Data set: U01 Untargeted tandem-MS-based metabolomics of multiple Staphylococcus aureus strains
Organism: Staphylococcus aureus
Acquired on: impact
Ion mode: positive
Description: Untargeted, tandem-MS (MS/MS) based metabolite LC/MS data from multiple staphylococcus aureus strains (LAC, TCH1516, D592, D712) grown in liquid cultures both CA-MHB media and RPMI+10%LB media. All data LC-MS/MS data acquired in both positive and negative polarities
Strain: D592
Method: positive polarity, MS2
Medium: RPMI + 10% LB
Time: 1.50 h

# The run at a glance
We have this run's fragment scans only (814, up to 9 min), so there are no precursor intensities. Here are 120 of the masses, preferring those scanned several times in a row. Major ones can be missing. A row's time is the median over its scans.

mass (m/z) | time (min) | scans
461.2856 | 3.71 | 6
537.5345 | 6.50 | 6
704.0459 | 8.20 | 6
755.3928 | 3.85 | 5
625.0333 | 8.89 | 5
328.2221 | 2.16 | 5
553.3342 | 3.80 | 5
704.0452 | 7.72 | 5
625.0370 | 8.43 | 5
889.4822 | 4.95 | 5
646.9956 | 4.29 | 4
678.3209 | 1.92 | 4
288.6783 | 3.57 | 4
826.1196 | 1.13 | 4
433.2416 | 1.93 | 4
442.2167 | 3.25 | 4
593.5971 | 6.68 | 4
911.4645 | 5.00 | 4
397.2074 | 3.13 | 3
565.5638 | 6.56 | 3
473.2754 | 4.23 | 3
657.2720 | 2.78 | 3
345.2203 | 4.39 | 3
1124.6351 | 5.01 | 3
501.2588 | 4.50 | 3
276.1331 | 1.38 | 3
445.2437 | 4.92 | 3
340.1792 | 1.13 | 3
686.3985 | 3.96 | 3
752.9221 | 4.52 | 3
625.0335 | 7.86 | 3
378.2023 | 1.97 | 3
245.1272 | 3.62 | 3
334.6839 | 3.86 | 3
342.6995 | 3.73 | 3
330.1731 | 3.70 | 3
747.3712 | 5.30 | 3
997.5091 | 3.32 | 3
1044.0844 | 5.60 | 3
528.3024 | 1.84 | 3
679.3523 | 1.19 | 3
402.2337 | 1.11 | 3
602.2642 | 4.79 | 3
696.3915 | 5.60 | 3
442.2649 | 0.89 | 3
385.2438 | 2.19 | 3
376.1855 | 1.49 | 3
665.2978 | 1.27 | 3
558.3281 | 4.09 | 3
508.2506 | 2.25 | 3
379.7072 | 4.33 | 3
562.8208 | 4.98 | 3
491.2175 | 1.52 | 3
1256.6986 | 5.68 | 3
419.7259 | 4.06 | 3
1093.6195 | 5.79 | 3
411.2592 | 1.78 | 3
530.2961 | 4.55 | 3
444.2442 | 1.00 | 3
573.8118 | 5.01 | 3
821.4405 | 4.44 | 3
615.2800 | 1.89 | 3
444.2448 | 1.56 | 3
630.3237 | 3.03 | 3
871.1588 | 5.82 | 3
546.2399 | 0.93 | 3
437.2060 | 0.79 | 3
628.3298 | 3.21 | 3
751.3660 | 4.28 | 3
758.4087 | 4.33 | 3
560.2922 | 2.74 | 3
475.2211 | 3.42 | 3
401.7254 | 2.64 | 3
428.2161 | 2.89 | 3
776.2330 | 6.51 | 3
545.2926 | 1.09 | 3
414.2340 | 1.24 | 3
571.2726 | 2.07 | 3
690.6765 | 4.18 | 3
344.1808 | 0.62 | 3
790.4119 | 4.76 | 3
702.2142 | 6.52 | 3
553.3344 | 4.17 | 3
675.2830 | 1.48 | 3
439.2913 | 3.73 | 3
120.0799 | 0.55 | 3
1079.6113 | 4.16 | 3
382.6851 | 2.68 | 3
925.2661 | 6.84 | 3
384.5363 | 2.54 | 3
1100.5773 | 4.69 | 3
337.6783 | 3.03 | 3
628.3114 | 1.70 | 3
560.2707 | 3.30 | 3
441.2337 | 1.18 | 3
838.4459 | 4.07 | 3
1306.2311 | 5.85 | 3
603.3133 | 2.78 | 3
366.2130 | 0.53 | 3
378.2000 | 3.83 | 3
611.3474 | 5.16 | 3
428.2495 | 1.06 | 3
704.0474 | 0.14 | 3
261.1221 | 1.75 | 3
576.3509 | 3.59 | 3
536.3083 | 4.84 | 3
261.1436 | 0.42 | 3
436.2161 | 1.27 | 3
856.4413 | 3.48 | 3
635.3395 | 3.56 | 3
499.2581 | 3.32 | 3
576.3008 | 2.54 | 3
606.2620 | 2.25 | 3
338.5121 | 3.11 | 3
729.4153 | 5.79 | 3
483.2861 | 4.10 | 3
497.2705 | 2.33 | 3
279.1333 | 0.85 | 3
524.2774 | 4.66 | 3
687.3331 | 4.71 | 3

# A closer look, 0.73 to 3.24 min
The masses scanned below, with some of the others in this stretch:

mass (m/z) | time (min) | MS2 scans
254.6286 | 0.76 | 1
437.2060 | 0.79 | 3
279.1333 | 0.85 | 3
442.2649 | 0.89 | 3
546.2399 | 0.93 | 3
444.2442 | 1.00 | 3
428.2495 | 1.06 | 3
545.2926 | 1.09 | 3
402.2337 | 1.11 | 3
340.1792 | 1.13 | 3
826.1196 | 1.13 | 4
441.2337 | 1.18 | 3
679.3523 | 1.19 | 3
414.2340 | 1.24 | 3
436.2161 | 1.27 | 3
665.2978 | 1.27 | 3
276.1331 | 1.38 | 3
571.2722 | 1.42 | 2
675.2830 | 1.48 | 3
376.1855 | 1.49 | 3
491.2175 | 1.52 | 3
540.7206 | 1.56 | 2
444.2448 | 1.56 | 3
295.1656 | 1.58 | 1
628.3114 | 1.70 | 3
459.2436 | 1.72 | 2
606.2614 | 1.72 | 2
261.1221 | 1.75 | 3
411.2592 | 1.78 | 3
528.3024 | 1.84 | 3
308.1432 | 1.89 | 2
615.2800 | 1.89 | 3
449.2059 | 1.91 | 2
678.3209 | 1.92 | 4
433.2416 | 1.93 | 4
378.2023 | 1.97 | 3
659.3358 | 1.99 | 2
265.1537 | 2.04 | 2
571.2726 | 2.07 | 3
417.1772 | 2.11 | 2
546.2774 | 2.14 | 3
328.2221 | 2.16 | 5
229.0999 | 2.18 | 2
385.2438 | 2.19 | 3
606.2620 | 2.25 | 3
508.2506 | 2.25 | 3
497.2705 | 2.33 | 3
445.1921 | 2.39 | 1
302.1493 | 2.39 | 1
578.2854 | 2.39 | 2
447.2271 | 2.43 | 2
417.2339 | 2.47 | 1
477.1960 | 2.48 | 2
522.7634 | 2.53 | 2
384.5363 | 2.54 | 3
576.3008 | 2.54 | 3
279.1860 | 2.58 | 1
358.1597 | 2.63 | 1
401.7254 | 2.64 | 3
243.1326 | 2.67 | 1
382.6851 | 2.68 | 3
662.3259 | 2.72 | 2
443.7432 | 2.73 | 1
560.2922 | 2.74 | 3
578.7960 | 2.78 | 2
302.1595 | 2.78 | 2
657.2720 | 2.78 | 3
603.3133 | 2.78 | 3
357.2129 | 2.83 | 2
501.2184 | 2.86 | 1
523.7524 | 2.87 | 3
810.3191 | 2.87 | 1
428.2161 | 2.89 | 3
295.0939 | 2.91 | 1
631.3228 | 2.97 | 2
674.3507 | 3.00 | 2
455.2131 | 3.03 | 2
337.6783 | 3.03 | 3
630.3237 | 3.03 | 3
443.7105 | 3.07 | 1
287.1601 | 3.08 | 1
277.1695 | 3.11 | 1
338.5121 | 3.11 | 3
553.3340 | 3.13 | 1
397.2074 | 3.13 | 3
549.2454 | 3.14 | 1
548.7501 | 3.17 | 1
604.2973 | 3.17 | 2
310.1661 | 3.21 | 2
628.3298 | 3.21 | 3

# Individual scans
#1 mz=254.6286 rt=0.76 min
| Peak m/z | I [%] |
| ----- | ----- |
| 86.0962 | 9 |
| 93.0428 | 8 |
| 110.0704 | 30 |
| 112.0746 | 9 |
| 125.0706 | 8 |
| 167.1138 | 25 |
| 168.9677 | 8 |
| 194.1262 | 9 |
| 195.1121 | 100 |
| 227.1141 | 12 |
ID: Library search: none. Formula: undetermined.

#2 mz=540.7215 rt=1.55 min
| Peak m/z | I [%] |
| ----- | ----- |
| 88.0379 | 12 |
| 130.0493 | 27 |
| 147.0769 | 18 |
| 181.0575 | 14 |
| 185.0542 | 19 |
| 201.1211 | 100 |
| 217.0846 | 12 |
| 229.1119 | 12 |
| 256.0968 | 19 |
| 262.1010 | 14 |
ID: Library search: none. Formula: undetermined. Fragments with one fitting formula: 130.0493 C5H8NO3+, 88.0379 C3H6NO2+.

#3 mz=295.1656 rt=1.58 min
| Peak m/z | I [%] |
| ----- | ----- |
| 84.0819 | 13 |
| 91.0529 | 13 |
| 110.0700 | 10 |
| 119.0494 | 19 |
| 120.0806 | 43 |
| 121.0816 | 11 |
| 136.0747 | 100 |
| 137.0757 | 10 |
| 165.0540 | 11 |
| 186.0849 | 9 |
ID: Likely H-Tyr-Leu-OH, CC(C)CC(NC(=O)C(N)Cc1ccc(O)cc1)C(=O)O or a close isomer (C15H22N2O4, [M+H]+). Estimated probability 0.86. Class: Carboxylic acids and derivatives.
Peak assignments:
m/z 91.0529 C7H7+
m/z 119.0494 C8H7O+ (C7H16N2O3 lost)
m/z 120.0806 C8H10N+ (C7H13NO4 lost)
m/z 136.0747 C8H10NO+ (C7H13NO3 lost)
m/z 165.0540 C9H9O3+ (C6H14N2O lost)

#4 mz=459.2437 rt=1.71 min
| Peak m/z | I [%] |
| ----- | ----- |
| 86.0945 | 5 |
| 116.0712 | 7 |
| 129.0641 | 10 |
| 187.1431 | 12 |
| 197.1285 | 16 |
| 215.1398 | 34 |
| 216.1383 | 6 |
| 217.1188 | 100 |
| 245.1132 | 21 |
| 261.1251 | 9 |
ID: Ion C20H35N4O8+, likely [M+H]+ of C20H34N4O8; structure open. A better scan would help confirm this. Estimated probability 0.91.
Peak assignments:
m/z 86.0945 C5H12N+
m/z 116.0712 C5H10NO2+
m/z 129.0641 C5H9N2O2+
m/z 187.1431 C9H19N2O2+
m/z 197.1285 C10H17N2O2+
m/z 216.1383 C14H18NO+
m/z 245.1132 C10H17N2O5+
Structure candidates for C20H34N4O8 [M+H]+, most likely first:
CCC(C)C(NC(=O)C(N)CCC(=O)O)C(=O)N1CCCC1C(=O)NC(C(=O)O)C(C)O (in silico) 0.08
CC(C)CC(NC(=O)C(N)CCC(=O)O)C(=O)N1CCCC1C(=O)NC(C(=O)O)C(C)O (in silico) 0.05
not listed 0.87

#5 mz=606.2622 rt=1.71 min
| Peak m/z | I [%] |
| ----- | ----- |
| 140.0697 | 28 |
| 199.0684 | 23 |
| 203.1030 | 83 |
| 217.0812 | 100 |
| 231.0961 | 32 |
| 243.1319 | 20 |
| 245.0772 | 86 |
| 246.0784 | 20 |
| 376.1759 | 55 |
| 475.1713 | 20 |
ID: Ion C24H40N5O13+, likely [M+H]+ of C24H39N5O13; structure open. A better scan would help confirm this. Estimated probability 0.91.
Peak assignments:
m/z 140.0697 C7H10NO2+
m/z 203.1030 C8H15N2O4+
m/z 217.0812 C8H13N2O5+
m/z 231.0961 C9H15N2O5+
m/z 243.1319 C11H19N2O4+

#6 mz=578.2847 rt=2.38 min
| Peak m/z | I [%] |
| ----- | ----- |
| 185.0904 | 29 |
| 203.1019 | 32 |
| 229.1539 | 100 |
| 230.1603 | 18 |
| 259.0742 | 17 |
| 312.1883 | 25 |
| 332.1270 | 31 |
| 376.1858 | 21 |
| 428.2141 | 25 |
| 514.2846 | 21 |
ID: Ion C24H44N5O9S+, likely [M+H]+ of C24H43N5O9S; structure open. Estimated probability 0.84.
Peak assignments:
m/z 185.0904 C8H13N2O3+
m/z 203.1019 C8H15N2O4+
m/z 229.1539 C11H21N2O3+
m/z 230.1603 C9H20N5O2+
m/z 332.1270 C13H22N3O5S+

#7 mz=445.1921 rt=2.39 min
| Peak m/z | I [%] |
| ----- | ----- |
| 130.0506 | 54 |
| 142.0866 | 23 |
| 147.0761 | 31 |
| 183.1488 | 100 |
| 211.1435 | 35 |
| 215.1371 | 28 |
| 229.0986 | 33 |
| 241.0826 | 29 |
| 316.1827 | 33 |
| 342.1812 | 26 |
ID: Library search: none. Formula: undetermined. Fragments with one fitting formula: 142.0866 C7H12NO2+.

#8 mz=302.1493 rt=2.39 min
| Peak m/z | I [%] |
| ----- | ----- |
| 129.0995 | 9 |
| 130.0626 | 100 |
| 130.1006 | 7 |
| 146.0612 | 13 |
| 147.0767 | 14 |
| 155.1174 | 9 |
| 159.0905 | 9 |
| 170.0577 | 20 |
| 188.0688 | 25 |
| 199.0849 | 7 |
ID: Ion formula probably C16H20N3O3+. Estimated probability 0.60.
Peak assignments:
m/z 147.0767 C5H11N2O3+ (C11H9N lost)
m/z 155.1174 C8H15N2O+ (C8H5NO2 lost)
m/z 159.0905 C10H11N2+ (C6H9NO3 lost)
m/z 170.0577 C11H8NO+ (C5H12N2O2 lost)
m/z 188.0688 C11H10NO2+ (C5H10N2O lost)
m/z 199.0849 C12H11N2O+ (C4H9NO2 lost)

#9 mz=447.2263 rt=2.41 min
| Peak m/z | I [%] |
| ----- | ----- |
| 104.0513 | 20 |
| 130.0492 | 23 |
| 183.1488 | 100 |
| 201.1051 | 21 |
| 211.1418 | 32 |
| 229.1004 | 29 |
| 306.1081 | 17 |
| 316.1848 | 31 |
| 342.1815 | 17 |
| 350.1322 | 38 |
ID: Ion C19H35N4O6S+, likely [M+H]+ of C19H34N4O6S; structure open. Estimated probability 0.86.
Peak assignments:
m/z 104.0513 C4H10NS+
m/z 130.0492 C5H8NO3+
m/z 183.1488 C10H19N2O+
m/z 201.1051 C9H17N2OS+
m/z 211.1418 C11H19N2O2+
m/z 306.1081 C11H20N3O5S+ (C8H15NO lost)

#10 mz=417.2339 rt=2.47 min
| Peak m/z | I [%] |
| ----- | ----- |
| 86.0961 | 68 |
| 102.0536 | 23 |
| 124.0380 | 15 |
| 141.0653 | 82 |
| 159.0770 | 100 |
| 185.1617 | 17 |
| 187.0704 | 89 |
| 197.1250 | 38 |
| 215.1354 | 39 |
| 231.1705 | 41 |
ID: Ion C18H33N4O7+, likely [M+H]+ of C18H32N4O7; structure open. Estimated probability 0.82.
Peak assignments:
m/z 86.0961 C5H12N+
m/z 102.0536 C4H8NO2+
m/z 124.0380 C6H6NO2+
m/z 141.0653 C6H9N2O2+
m/z 187.0704 C7H11N2O4+
m/z 231.1705 C11H23N2O3+ (C7H10N2O4 lost)

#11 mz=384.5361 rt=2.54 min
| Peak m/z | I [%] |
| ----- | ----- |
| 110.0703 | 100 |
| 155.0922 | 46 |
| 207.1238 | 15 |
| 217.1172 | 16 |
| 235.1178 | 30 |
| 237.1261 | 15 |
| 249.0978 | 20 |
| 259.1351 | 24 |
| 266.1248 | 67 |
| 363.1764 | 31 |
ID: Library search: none. Formula: undetermined.

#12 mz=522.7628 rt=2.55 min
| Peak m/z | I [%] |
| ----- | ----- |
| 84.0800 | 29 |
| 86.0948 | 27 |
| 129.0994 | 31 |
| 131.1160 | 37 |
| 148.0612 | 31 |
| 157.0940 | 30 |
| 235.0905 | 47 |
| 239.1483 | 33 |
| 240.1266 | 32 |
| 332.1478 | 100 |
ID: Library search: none. Formula: undetermined. Fragments with one fitting formula: 86.0948 C5H12N+, 84.0800 C5H10N+. Possible markers: 86.0948 (leucine or isoleucine immonium), 84.0800 (lysine or pipecolate immonium).

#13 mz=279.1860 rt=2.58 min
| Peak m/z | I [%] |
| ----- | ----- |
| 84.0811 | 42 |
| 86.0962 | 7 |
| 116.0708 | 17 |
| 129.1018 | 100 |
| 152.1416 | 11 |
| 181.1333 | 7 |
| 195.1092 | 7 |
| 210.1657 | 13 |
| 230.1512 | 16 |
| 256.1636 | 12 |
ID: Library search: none. Formula: undetermined. Fragments with one fitting formula: 116.0708 C5H10NO2+, 86.0962 C5H12N+, 84.0811 C5H10N+. Possible markers: 84.0811 (lysine or pipecolate immonium).

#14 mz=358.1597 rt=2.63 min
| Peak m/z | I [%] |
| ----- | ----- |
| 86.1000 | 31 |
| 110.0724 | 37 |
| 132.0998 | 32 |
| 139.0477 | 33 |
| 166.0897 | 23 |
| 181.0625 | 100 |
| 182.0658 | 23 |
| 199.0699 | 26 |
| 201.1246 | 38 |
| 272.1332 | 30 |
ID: Ion formula probably C15H24N3O7+. A better scan would help confirm this. Estimated probability 0.74.
Peak assignments:
m/z 132.0998 C6H14NO2+
m/z 199.0699 C8H11N2O4+ (C7H13NO3 lost)

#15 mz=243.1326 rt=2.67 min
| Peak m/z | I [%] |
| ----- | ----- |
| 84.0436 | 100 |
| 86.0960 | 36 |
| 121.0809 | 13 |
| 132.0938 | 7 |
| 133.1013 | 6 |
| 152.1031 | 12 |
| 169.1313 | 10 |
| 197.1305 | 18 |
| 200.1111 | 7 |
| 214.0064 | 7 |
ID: Ion C11H19N2O4+, likely [M+H]+ of C11H18N2O4; structure open. Estimated probability 0.81. Class: Carboxylic acids and derivatives.
Peak assignments:
m/z 84.0436 C4H6NO+ (C7H13NO3 lost)
m/z 86.0960 C5H12N+ (C6H7NO4 lost)
m/z 133.1013 C10H13+ (CH6N2O4 lost)
m/z 169.1313 C9H17N2O+ (C2H2O3 lost)
Structure candidates for C11H18N2O4 [M+H]+, most likely first:
Pyroglutamylleucine, CC(C)CC(NC(=O)C1CCC(=O)N1)C(=O)O 0.35
PyroglutamylIsoleucine, CCC(C)C(NC(=O)C1CCC(=O)N1)C(=O)O 0.06
not listed 0.59

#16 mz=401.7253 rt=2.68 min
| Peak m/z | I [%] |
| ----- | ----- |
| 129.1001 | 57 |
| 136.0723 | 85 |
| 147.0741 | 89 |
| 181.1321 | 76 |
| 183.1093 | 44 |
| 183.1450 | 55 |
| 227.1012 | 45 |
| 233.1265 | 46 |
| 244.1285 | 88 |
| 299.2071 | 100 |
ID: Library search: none. Formula: undetermined. Fragments with one fitting formula: 147.0741 C5H11N2O3+.

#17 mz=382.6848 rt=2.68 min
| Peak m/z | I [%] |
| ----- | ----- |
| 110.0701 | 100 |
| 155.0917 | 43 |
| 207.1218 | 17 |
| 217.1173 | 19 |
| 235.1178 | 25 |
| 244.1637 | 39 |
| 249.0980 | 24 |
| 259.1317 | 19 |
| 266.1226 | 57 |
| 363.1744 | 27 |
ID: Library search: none. Formula: undetermined.

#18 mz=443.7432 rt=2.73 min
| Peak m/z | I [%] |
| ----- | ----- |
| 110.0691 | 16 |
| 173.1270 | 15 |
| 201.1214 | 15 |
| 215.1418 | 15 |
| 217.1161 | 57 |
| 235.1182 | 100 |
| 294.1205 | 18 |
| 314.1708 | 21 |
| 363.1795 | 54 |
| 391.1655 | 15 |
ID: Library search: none. Formula: undetermined.

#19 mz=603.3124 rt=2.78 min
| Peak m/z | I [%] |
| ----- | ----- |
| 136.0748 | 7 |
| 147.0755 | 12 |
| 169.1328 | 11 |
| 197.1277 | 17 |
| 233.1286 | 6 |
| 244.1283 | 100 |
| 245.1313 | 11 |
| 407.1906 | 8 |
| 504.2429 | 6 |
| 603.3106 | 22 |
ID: Likely CC(C)C(N)C(=O)N1CCCC1C(=O)NC(Cc1ccc(O)cc1)C(=O)N1CCCC1C(=O)NC(CCC(N)=O)C(=O)O or a close isomer (C29H42N6O8, [M+H]+). Estimated probability 0.78.
Peak assignments:
m/z 136.0748 C8H10NO+
m/z 147.0755 C5H11N2O3+
m/z 169.1328 C9H17N2O+
m/z 197.1277 C10H17N2O2+
m/z 233.1286 C13H17N2O2+
m/z 244.1283 C10H18N3O4+
m/z 504.2429 C24H34N5O7+ (C5H9NO lost)
m/z 603.3106 precursor

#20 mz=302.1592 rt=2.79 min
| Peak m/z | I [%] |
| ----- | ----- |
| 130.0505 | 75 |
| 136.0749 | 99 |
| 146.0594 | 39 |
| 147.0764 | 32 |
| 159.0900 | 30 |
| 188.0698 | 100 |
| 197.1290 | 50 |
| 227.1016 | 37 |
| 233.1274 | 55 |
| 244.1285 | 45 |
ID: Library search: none. Formula: undetermined.

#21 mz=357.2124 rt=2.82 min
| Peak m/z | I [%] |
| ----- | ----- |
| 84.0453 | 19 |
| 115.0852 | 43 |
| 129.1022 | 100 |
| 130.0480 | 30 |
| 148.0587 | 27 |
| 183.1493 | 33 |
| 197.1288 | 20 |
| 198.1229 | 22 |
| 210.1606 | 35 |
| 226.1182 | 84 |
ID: Ion C16H29N4O5+, likely [M+H]+ of C16H28N4O5; structure open. Estimated probability 0.88.
Peak assignments:
m/z 115.0852 C5H11N2O+
m/z 129.1022 C6H13N2O+
m/z 130.0480 C5H8NO3+
m/z 148.0587 C5H10NO4+
m/z 183.1493 C10H19N2O+ (C6H10N2O4 lost)
m/z 197.1288 C10H17N2O2+ (C6H12N2O3 lost)
m/z 198.1229 C9H16N3O2+ (C7H13NO3 lost)
m/z 226.1182 C10H16N3O3+ (C6H13NO2 lost)
Structure candidates for C16H28N4O5 [M+H]+, most likely first:
Pro-Gln-Ile, CCC(C)C(NC(=O)C(CCC(N)=O)NC(=O)C1CCCN1)C(=O)O 0.16
not listed 0.84

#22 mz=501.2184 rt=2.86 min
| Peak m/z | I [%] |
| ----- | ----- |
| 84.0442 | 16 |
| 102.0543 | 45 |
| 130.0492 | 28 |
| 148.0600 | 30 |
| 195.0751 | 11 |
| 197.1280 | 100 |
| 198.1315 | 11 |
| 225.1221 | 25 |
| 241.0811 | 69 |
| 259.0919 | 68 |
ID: Ion C21H33N4O10+, likely [M+H]+ of C21H32N4O10; structure open. Estimated probability 0.89. Class: Polypeptides.
Peak assignments:
m/z 84.0442 C4H6NO+
m/z 102.0543 C4H8NO2+
m/z 130.0492 C5H8NO3+
m/z 148.0600 C5H10NO4+
m/z 195.0751 C9H11N2O3+
m/z 197.1280 C10H17N2O2+
m/z 225.1221 C11H17N2O3+
m/z 241.0811 C10H13N2O5+
m/z 259.0919 C10H15N2O6+
Structure candidates for C21H32N4O10 [M+H]+, most likely first:
CC(C)CC(NC(=O)C1CCC(=O)N1)C(=O)NC(CCC(=O)O)C(=O)NC(CCC(=O)O)C(=O)O (in silico) 0.08
CCC(C)C(NC(=O)C1CCC(=O)N1)C(=O)NC(CCC(=O)O)C(=O)NC(CCC(=O)O)C(=O)O (in silico) 0.07
not listed 0.85

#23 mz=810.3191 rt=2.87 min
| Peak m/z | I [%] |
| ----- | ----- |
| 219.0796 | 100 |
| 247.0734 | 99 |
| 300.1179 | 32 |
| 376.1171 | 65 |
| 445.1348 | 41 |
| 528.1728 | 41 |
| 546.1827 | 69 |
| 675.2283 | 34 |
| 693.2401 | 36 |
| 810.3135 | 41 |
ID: Ion formula probably C31H52N7O16S+. Estimated probability 0.66.
Structure candidates for C31H51N7O16S [M+H]+, most likely first:
CSCCC(NC(=O)C(N)CC(=O)O)C(=O)NC(CCC(=O)O)C(=O)NC(CO)C(=O)NC(C(=O)NC(CCC(=O)O)C(=O)NC(C(=O)O)C(C)C)C(C)O (in silico) 0.12
not listed 0.88

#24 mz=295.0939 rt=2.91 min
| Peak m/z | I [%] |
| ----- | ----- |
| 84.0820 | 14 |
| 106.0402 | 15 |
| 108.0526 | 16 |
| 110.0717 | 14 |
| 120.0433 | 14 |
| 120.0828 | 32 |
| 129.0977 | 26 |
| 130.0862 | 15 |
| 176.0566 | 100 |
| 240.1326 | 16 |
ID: Ion formula probably C14H11N6O2+.

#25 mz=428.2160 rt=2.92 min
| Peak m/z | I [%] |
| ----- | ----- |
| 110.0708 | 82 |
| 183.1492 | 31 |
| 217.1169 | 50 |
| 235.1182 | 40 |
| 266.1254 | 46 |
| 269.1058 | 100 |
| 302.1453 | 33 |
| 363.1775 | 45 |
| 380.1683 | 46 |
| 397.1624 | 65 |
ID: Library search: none. Formula: undetermined.

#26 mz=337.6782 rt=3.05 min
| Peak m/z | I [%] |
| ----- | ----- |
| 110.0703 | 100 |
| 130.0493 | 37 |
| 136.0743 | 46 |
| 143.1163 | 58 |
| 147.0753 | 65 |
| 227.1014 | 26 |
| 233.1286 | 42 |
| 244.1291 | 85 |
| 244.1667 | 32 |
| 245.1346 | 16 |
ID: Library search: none. Formula: undetermined. Fragments with one fitting formula: 130.0493 C5H8NO3+.

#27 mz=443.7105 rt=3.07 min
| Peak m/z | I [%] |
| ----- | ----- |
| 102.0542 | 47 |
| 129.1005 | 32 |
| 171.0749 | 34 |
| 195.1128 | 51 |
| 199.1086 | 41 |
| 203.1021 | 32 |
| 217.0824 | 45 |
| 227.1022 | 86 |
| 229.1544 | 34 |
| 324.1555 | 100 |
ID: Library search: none. Formula: undetermined. Fragments with one fitting formula: 102.0542 C4H8NO2+.

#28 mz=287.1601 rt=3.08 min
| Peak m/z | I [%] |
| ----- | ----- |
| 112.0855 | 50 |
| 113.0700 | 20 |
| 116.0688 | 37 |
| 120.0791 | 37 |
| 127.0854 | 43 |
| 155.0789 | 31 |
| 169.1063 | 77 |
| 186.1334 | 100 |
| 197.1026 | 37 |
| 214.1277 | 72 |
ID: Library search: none. Formula: undetermined. Fragments with one fitting formula: 116.0688 C5H10NO2+, 113.0700 C5H9N2O+.

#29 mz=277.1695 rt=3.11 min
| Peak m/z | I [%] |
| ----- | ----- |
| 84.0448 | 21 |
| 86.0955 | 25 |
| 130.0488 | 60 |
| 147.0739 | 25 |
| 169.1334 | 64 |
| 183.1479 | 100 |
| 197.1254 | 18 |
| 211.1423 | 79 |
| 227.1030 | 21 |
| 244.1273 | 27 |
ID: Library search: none. Formula: undetermined. Fragments with one fitting formula: 169.1334 C9H17N2O+, 86.0955 C5H12N+, 84.0448 C4H6NO+. Possible markers: 86.0955 (leucine or isoleucine immonium), 84.0448 (glutamate or glutamine fragment).

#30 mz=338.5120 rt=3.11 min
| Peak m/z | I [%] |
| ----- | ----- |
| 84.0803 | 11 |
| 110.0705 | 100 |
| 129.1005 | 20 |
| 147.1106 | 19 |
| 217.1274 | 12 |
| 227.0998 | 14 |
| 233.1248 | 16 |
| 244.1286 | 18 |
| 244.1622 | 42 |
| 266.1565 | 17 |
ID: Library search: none. Formula: undetermined. Fragments with one fitting formula: 84.0803 C5H10N+.

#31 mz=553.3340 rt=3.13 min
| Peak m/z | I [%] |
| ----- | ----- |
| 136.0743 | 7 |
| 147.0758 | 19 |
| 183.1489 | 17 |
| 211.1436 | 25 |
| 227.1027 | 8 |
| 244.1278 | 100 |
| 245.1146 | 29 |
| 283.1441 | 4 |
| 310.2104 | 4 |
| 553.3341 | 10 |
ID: Tentatively CC(C)CC(N)C(=O)N1CCCC1C(=O)NC(C(=O)N1CCCC1C(=O)NC(CCC(N)=O)C(=O)O)C(C)C or a related isomer (C26H44N6O7, [M+H]+). Estimated probability 0.58.
Peak assignments:
m/z 136.0743 C8H10NO+
m/z 147.0758 C5H11N2O3+
m/z 183.1489 C10H19N2O+
m/z 211.1436 C11H19N2O2+
m/z 244.1278 C10H18N3O4+
m/z 553.3341 precursor

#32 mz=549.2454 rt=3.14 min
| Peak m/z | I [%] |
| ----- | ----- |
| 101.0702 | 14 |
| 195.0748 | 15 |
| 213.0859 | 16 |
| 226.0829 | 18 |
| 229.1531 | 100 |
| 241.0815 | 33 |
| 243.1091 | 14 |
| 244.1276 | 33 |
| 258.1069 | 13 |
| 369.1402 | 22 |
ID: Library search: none. Formula: undetermined. Fragments with one fitting formula: 101.0702 C4H9N2O+.

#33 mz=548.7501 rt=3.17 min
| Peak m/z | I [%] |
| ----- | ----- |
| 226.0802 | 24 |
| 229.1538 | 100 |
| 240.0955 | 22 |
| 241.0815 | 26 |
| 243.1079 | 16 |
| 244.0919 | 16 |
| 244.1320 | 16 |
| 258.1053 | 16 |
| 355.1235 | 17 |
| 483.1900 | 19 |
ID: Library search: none. Formula: undetermined.

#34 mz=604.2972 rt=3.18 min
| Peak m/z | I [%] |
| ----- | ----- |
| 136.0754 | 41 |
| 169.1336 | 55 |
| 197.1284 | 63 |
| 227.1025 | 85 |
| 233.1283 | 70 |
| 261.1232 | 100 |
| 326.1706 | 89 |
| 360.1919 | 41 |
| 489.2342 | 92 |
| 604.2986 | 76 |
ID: Likely beta-casochemotide-1, CC(C)C(NC(=O)C1CCCN1C(=O)C(N)Cc1ccc(O)cc1)C(=O)NC(CCC(=O)O)C(=O)N1CCCC1C(=O)O or a close isomer (C29H41N5O9, [M+H]+). Estimated probability 0.74. Class: Polypeptides.
Peak assignments:
m/z 136.0754 C8H10NO+
m/z 169.1336 C9H17N2O+
m/z 197.1284 C10H17N2O2+
m/z 227.1025 C10H15N2O4+
m/z 233.1283 C13H17N2O2+
m/z 261.1232 C14H17N2O3+
m/z 604.2986 precursor

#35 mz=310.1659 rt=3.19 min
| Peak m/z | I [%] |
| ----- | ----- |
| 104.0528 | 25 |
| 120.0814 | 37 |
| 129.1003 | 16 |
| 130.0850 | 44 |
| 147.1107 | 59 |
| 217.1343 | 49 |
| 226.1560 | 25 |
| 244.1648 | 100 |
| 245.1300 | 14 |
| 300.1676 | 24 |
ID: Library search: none. Formula: undetermined.

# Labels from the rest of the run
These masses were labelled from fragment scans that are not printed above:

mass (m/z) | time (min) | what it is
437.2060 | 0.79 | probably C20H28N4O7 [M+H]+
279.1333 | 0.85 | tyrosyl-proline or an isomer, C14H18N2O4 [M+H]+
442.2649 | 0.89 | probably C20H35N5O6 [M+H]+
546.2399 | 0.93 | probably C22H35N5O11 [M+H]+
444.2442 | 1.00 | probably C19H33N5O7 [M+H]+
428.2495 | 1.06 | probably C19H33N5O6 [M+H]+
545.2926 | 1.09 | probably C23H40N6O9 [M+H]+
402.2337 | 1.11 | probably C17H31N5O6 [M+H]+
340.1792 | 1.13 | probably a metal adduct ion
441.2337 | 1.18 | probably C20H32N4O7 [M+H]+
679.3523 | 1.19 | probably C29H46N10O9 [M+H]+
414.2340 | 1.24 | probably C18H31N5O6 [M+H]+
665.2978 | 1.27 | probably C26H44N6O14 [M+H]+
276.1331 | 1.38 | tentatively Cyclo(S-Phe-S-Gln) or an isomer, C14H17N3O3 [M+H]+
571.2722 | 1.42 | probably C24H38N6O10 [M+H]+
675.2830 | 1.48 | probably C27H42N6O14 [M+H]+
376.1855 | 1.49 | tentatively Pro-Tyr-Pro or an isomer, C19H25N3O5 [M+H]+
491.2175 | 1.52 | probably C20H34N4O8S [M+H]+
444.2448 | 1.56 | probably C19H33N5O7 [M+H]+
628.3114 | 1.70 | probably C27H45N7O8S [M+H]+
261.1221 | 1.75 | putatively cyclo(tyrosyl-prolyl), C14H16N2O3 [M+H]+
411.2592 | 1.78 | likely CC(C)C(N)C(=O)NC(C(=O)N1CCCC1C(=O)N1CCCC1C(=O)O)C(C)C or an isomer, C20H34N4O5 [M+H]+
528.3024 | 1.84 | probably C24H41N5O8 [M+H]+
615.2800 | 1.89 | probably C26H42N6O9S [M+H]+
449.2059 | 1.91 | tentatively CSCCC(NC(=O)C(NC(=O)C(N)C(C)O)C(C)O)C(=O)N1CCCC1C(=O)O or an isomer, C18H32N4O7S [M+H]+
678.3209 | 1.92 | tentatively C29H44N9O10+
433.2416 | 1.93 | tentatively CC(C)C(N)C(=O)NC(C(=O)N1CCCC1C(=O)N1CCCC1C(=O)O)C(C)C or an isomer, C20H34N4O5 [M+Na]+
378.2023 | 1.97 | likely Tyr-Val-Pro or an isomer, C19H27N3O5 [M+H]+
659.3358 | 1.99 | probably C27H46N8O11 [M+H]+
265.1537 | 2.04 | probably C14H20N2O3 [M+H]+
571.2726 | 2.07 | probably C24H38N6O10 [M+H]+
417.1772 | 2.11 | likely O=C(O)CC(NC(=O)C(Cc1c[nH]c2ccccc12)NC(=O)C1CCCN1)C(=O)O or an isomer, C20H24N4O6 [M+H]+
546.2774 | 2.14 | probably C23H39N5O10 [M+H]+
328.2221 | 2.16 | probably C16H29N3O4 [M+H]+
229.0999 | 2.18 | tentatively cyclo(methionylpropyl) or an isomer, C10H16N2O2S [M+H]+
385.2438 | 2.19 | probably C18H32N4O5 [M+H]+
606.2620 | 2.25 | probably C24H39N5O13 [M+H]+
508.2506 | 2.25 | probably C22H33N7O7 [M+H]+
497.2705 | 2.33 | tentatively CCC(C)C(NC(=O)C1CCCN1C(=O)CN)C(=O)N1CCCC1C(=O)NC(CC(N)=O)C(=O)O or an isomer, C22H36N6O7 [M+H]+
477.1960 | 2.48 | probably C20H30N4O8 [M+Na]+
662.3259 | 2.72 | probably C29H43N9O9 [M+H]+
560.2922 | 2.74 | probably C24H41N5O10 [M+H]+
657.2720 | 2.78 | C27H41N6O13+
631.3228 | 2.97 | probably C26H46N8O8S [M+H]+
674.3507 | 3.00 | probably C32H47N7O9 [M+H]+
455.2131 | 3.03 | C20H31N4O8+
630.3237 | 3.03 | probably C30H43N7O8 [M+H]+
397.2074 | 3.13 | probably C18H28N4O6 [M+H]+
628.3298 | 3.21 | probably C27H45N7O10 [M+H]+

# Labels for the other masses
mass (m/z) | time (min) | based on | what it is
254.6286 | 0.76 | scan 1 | unknown
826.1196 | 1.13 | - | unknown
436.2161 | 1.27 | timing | probably [M+Na]+ of the molecule that gives 414.2340 (C18H31N5O6)
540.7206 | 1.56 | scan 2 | unknown
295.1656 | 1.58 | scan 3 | likely H-Tyr-Leu-OH or an isomer, C15H22N2O4 [M+H]+
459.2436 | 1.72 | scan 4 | probably C20H34N4O8 [M+H]+
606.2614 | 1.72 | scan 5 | probably C24H39N5O13 [M+H]+
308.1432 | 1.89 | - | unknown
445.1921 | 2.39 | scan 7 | unknown
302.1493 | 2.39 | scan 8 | tentatively C16H20N3O3+
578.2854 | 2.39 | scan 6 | probably C24H43N5O9S [M+H]+
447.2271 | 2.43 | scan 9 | probably C19H34N4O6S [M+H]+
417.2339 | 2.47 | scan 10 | probably C18H32N4O7 [M+H]+
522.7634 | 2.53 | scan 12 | unknown
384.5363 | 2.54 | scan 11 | unknown
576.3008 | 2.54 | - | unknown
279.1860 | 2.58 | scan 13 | unknown
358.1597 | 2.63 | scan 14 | tentatively C15H24N3O7+
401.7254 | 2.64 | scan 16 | unknown
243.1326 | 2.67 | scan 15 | probably C11H18N2O4 [M+H]+
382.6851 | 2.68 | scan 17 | unknown
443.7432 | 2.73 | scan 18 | unknown
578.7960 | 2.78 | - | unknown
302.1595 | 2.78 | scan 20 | unknown
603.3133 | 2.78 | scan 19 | likely CC(C)C(N)C(=O)N1CCCC1C(=O)NC(Cc1ccc(O)cc1)C(=O)N1CCCC1C(=O)NC(CCC(N)=O)C(=O)O or an isomer, C29H42N6O8 [M+H]+
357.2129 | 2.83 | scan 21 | probably C16H28N4O5 [M+H]+
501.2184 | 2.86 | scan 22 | probably C21H32N4O10 [M+H]+
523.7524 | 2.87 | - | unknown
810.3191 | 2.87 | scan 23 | tentatively C31H52N7O16S+
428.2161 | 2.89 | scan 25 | unknown
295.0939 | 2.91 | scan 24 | tentatively C14H11N6O2+
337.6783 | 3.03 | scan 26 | unknown
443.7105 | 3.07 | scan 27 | unknown
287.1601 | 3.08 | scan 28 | unknown
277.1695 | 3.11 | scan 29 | unknown
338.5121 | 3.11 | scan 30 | unknown
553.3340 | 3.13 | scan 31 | tentatively CC(C)CC(N)C(=O)N1CCCC1C(=O)NC(C(=O)N1CCCC1C(=O)NC(CCC(N)=O)C(=O)O)C(C)C or an isomer, C26H44N6O7 [M+H]+
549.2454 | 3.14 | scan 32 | unknown
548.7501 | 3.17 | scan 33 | unknown
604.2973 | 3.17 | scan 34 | likely beta-casochemotide-1 or an isomer, C29H41N5O9 [M+H]+
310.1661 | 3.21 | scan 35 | unknown

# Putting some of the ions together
- At 1.24 min, 2 masses probably come from one molecule, C18H31N5O6: 414.2340 [M+H]+ and 436.2161 [M+Na]+.